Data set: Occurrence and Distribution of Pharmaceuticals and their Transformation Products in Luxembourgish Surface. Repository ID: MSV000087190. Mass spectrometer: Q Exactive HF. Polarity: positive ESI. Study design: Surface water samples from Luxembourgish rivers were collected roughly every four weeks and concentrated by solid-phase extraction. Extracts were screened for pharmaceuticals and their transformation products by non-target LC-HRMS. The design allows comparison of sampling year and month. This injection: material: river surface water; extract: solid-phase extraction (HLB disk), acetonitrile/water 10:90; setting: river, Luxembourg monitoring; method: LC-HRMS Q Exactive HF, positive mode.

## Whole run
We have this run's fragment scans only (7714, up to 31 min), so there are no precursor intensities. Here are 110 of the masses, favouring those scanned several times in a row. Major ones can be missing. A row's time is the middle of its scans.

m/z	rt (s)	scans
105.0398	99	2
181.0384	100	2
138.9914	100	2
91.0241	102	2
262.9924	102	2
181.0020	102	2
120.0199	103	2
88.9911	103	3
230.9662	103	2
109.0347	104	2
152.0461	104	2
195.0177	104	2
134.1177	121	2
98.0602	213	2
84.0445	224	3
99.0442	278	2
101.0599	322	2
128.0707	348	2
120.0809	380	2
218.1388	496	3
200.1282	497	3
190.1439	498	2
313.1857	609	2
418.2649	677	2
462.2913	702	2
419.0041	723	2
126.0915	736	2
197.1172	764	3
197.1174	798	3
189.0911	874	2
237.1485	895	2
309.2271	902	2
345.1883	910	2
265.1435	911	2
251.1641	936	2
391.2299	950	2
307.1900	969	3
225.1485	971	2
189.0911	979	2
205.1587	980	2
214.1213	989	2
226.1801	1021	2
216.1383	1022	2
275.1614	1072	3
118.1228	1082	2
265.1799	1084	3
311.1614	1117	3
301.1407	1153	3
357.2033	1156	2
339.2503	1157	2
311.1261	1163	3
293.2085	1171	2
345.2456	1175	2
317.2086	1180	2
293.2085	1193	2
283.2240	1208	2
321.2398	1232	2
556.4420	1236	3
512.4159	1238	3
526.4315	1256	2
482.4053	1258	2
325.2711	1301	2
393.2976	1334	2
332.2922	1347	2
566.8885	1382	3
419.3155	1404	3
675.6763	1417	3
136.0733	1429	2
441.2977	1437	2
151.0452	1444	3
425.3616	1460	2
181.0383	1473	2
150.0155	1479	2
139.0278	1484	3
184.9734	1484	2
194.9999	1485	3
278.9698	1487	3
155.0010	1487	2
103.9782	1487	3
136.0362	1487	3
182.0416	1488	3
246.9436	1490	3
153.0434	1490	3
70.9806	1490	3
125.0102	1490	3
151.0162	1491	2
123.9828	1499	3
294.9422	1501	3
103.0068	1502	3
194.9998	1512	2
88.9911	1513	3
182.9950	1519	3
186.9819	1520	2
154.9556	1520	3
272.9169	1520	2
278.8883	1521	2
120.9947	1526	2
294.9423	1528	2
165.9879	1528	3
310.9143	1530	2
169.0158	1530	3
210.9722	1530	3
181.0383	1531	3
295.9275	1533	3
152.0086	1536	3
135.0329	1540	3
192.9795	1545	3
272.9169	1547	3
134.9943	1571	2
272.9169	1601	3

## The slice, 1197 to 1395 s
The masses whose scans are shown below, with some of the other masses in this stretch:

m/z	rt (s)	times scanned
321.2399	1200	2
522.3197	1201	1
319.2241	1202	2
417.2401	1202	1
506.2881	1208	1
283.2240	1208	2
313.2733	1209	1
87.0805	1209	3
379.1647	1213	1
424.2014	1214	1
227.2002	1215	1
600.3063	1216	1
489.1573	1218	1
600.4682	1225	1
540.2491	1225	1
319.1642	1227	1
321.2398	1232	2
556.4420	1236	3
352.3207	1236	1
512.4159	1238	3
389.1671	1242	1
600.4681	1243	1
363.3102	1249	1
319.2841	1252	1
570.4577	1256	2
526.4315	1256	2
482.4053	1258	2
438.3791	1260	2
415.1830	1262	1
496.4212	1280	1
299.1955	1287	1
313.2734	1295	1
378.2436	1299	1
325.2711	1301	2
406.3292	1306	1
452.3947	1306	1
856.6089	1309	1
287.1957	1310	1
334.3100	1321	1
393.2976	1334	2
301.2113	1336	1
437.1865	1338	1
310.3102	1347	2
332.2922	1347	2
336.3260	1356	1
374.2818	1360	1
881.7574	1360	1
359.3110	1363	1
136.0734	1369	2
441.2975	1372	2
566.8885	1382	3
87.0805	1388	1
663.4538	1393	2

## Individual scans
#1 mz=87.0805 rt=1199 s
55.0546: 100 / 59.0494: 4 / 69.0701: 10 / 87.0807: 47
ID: C5H11O+; most likely C5H10O as [M+H]+. No structure assigned. Class: Organooxygen compounds.
Possible structures for C5H10O [M+H]+ (probability):
  Pentanal, CCCCC=O: 0.06
  2-Pentanone, CCCC(C)=O: 0.05
  Isovaleraldehyde, CC(C)CC=O: 0.05
  other: 0.84

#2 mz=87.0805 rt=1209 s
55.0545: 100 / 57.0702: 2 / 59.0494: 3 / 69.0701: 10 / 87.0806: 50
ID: C5H11O+; most likely C5H10O as [M+H]+. No structure assigned. Class: Organooxygen compounds.
Possible structures for C5H10O [M+H]+ (probability):
  Pentanal, CCCCC=O: 0.06
  2-Pentanone, CCCC(C)=O: 0.05
  Isovaleraldehyde, CC(C)CC=O: 0.05
  other: 0.84

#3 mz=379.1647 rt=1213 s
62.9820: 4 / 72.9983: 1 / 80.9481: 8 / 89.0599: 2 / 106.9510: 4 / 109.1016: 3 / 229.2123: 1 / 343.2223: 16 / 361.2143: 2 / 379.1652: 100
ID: Small ions: 109.1016 C8H13+, 89.0599 C4H9O2+.

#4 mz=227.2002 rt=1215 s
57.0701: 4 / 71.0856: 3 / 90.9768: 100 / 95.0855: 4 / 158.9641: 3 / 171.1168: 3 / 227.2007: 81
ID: Ion formula probably C14H27O2+. A better scan would help confirm this.

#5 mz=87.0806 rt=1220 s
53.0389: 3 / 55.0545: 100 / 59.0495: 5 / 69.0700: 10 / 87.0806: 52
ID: C5H11O+; most likely C5H10O as [M+H]+. No structure assigned. Class: Organooxygen compounds.
Possible structures for C5H10O [M+H]+ (probability):
  Pentanal, CCCCC=O: 0.06
  2-Pentanone, CCCC(C)=O: 0.05
  Isovaleraldehyde, CC(C)CC=O: 0.05
  other: 0.84

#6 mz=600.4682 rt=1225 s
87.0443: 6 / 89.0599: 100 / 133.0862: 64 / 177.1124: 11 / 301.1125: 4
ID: [M+NH4]+ of C30H62O10; probably Polidocanol, CCCCCCCCCCCCOCCOCCOCCOCCOCCOCCOCCOCCOCCO or a near isomer. Class: Organooxygen compounds.

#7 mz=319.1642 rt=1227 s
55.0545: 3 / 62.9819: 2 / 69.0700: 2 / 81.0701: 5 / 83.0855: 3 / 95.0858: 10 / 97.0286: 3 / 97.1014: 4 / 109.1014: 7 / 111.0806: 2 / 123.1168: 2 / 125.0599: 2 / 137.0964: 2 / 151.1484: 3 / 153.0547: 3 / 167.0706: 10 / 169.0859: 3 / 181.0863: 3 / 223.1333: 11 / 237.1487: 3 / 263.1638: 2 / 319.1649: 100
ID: Small ions: 109.1014 C8H13+, 97.1014 C7H13+, 97.0286 C5H5O2+, 95.0858 C7H11+, 81.0701 C6H9+. Candidate ion formulas, none certain: C17H23N2O4+ 0.14.

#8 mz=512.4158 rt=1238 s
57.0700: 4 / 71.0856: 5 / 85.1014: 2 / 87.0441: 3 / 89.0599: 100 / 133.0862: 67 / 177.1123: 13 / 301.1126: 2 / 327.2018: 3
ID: C26H58NO8+; most likely C26H54O8 as [M+NH4]+. No structure assigned. Class: Organooxygen compounds.
Possible structures for C26H54O8 [M+NH4]+ (probability):
  Dodecylheptaglycol, CCCCCCCCCCCCOCCOCCOCCOCCOCCOCCOCCO: 0.32
  CCCCCCCCCCC(C)OCCOCCOCCOCCOCCOCCOCCO (in silico): 0.04
  other: 0.64

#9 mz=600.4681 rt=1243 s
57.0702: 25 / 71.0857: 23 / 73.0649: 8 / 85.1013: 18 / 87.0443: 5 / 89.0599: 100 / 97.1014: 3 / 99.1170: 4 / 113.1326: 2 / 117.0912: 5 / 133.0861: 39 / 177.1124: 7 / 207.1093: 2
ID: Putatively Polidocanol (C30H62O10, [M+NH4]+): CCCCCCCCCCCCOCCOCCOCCOCCOCCOCCOCCOCCOCCO Chain, branch and double-bond positions are not determined. (Organic oxygen compounds > Organooxygen compounds)

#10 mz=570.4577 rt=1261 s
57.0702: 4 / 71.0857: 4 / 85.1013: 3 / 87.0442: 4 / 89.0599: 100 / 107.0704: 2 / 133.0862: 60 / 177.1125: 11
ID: C29H64NO9+; most likely C29H60O9 as [M+NH4]+. No structure assigned. Class: Organooxygen compounds.
Possible structures for C29H60O9 [M+NH4]+ (probability):
  CCCCCCCCCCCC(C)OCCOCCOCCOCCOCCOCCOCCOCCO: 0.26
  CCCCCCCCCCCCCOCCOCCOCCOCCOCCOCCOCCOCCO: 0.14
  CCCCCCCCCCC(CC)OCCOCCOCCOCCOCCOCCOCCOCCO (in silico): 0.04
  CCCCCCC(CCCCCC)OCCOCCOCCOCCOCCOCCOCCOCCO (in silico): 0.03
  other: 0.53

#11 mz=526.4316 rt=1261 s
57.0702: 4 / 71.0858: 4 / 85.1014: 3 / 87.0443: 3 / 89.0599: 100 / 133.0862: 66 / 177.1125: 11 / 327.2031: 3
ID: [M+NH4]+ of C27H56O8; a weak lead is CCCCCCCCCCCCCOCCOCCOCCOCCOCCOCCOCCO or something close to it. Class: Organooxygen compounds.

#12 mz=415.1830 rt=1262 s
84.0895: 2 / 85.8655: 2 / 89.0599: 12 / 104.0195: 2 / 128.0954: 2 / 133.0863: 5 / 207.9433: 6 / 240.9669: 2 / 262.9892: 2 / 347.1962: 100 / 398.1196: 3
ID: Small ions: 133.0863 C6H13O3+, 89.0599 C4H9O2+.

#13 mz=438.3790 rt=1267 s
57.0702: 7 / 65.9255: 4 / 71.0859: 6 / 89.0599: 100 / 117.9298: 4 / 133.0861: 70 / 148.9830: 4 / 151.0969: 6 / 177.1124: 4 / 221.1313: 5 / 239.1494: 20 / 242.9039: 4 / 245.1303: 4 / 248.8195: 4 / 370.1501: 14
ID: C23H52NO6+; most likely C23H48O6 as [M+NH4]+. No structure assigned. Class: Organooxygen compounds.
Possible structures for C23H48O6 [M+NH4]+ (probability):
  2-[2-[2-[2-(2-tridecoxyethoxy)ethoxy]ethoxy]ethoxy]ethanol, CCCCCCCCCCCCCOCCOCCOCCOCCOCCO: 0.13
  CCCCCCCCCCCC(C)OCCOCCOCCOCCOCCO (in silico): 0.08
  CCCCCCCC(CCCCC)OCCOCCOCCOCCOCCO: 0.03
  other: 0.76

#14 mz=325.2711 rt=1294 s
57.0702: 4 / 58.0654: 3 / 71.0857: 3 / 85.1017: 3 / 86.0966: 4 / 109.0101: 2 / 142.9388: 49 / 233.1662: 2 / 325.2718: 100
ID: Composition C18H38NaO3+; not identified further. This ion alone may not settle the call.

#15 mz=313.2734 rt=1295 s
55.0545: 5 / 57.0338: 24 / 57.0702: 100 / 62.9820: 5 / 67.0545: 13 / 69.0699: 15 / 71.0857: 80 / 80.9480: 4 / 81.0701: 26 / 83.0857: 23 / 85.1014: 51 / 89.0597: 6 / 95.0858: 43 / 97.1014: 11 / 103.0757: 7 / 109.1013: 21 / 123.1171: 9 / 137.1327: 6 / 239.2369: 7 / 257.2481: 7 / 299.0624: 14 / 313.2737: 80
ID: Likely the lipid MG 16:0 (C19H38O4, [M+H-H2O]+).

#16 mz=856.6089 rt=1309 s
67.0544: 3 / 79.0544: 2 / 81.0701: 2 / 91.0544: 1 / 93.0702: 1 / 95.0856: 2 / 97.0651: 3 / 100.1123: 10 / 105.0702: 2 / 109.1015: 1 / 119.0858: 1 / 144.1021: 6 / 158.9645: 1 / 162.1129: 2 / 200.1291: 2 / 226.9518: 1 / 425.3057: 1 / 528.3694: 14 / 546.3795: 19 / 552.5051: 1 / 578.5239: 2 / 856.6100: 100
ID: Ion formula probably C54H82NO7+.

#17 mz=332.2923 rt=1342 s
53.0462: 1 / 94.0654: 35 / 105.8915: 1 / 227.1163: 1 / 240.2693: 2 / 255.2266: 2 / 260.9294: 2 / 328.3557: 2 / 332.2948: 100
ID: Tentatively the lipid FA 20:1 amide (C20H39NO, [M+Na]+). This ion alone may not settle the call.

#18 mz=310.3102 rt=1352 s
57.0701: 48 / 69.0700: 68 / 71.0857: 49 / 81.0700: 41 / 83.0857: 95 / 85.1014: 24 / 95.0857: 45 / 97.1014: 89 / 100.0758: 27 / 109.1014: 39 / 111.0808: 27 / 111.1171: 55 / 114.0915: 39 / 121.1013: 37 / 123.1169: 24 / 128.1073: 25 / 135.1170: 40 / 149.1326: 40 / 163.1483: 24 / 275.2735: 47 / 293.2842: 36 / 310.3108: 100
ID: Comes out with scan 17, and together they fit one molecule, C20H39NO, as [M+Na]+ there and [M+H]+ here. The ion is then C20H40NO+.

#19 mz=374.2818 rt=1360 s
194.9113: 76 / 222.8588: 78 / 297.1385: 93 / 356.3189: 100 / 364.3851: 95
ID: Composition C22H41KNO+; not identified further. This ion alone may not settle the call.

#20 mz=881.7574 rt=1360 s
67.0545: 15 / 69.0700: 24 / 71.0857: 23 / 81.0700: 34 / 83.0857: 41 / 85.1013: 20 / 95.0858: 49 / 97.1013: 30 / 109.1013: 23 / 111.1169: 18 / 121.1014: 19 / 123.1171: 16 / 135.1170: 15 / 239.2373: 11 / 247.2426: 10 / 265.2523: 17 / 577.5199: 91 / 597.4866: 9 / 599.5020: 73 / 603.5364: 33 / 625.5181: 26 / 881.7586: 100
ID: C55H102NaO6+; most likely C55H102O6 as [M+Na]+. No structure assigned. Class: Glycerolipids.

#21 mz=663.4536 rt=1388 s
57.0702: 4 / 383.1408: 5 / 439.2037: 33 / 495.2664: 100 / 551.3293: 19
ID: Level 2: Tris(2,4-di-tert-butylphenyl)phosphate | C42H63O4P | [M+H]+ | CC(C)(C)c1ccc(OP(=O)(Oc2ccc(C(C)(C)C)cc2C(C)(C)C)Oc2ccc(C(C)(C)C)cc2C(C)(C)C)c(C(C)(C)C)c1 Regioisomers cannot be ruled out by MS2. Compound class: Organic acids and derivatives > Organic phosphoric acids and derivatives.

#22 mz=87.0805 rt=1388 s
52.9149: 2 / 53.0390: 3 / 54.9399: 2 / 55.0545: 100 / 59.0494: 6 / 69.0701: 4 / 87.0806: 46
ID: C5H11O+; most likely C5H10O as [M+H]+. No structure assigned. Class: Organooxygen compounds.
Possible structures for C5H10O [M+H]+ (probability):
  Pentanal, CCCCC=O: 0.06
  2-Pentanone, CCCC(C)=O: 0.05
  Isovaleraldehyde, CC(C)CC=O: 0.05
  other: 0.84

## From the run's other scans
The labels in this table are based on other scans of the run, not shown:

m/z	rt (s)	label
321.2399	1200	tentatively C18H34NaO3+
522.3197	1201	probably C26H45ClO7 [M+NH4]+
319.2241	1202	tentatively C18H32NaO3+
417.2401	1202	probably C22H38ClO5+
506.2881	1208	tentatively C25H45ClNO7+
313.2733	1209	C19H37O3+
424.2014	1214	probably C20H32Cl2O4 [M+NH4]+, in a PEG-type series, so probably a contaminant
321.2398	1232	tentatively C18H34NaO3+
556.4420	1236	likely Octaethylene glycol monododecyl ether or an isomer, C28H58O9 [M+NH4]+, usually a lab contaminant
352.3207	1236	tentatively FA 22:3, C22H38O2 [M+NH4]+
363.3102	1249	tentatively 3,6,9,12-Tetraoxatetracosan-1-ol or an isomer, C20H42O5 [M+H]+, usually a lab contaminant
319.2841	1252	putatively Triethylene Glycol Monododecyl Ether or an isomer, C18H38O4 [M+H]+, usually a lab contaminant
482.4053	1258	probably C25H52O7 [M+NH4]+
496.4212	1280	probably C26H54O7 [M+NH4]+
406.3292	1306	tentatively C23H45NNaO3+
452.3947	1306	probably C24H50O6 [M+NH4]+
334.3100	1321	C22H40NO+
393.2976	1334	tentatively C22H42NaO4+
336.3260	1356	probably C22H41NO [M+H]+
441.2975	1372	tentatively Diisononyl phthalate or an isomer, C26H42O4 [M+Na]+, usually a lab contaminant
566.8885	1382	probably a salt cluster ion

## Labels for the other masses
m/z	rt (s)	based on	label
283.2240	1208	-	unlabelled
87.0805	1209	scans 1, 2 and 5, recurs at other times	probably C5H10O [M+H]+ (perhaps background, or a peak's tail)
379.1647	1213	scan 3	unlabelled
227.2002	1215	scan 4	tentatively C14H27O2+
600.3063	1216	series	likely an ethoxylated polymer, in a series with steps of C2H4O
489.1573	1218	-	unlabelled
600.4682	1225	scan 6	likely Polidocanol or an isomer, C30H62O10 [M+NH4]+, usually a lab contaminant
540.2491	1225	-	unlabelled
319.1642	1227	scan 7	unlabelled
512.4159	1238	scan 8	probably C26H54O8 [M+NH4]+, in a PEG-type series, so probably a contaminant
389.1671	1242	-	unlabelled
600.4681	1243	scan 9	putatively Polidocanol or an isomer, C30H62O10 [M+NH4]+, usually a lab contaminant
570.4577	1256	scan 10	probably C29H60O9 [M+NH4]+
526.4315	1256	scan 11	tentatively CCCCCCCCCCCCCOCCOCCOCCOCCOCCOCCOCCO or an isomer, C27H56O8 [M+NH4]+, usually a lab contaminant
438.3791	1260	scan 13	probably C23H48O6 [M+NH4]+
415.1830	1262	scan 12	unlabelled
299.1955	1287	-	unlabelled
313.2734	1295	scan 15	likely MG 16:0, C19H38O4 [M+H-H2O]+
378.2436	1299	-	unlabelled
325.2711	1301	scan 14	probably C18H38NaO3+
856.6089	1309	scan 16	tentatively C54H82NO7+
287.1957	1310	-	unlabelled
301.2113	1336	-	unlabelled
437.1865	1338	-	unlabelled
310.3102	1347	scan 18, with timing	probably [M+H]+ of the molecule that gives 332.2922 (tentatively FA 20:1 amide), usually a lab contaminant
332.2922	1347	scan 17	tentatively FA 20:1 amide, C20H39NO [M+Na]+, usually a lab contaminant
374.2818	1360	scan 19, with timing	probably [M+K]+ of the molecule that gives 336.3260 (C22H41NO)
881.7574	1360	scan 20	probably C55H102O6 [M+Na]+
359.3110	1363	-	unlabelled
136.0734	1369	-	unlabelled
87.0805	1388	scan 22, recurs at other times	probably C5H10O [M+H]+ (perhaps background, or a peak's tail)
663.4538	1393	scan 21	putatively Tris(2,4-di-tert-butylphenyl)phosphate, C42H63O4P [M+H]+, usually a lab contaminant

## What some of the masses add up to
- At 1347 s, 2 masses probably come from one molecule, tentatively FA 20:1 amide (C20H39NO), usually a lab contaminant: 332.2922 [M+Na]+ and 310.3102 [M+H]+.
- At 1356 s, 2 masses probably come from one molecule, C22H41NO: 336.3260 [M+H]+ and 374.2818 [M+K]+.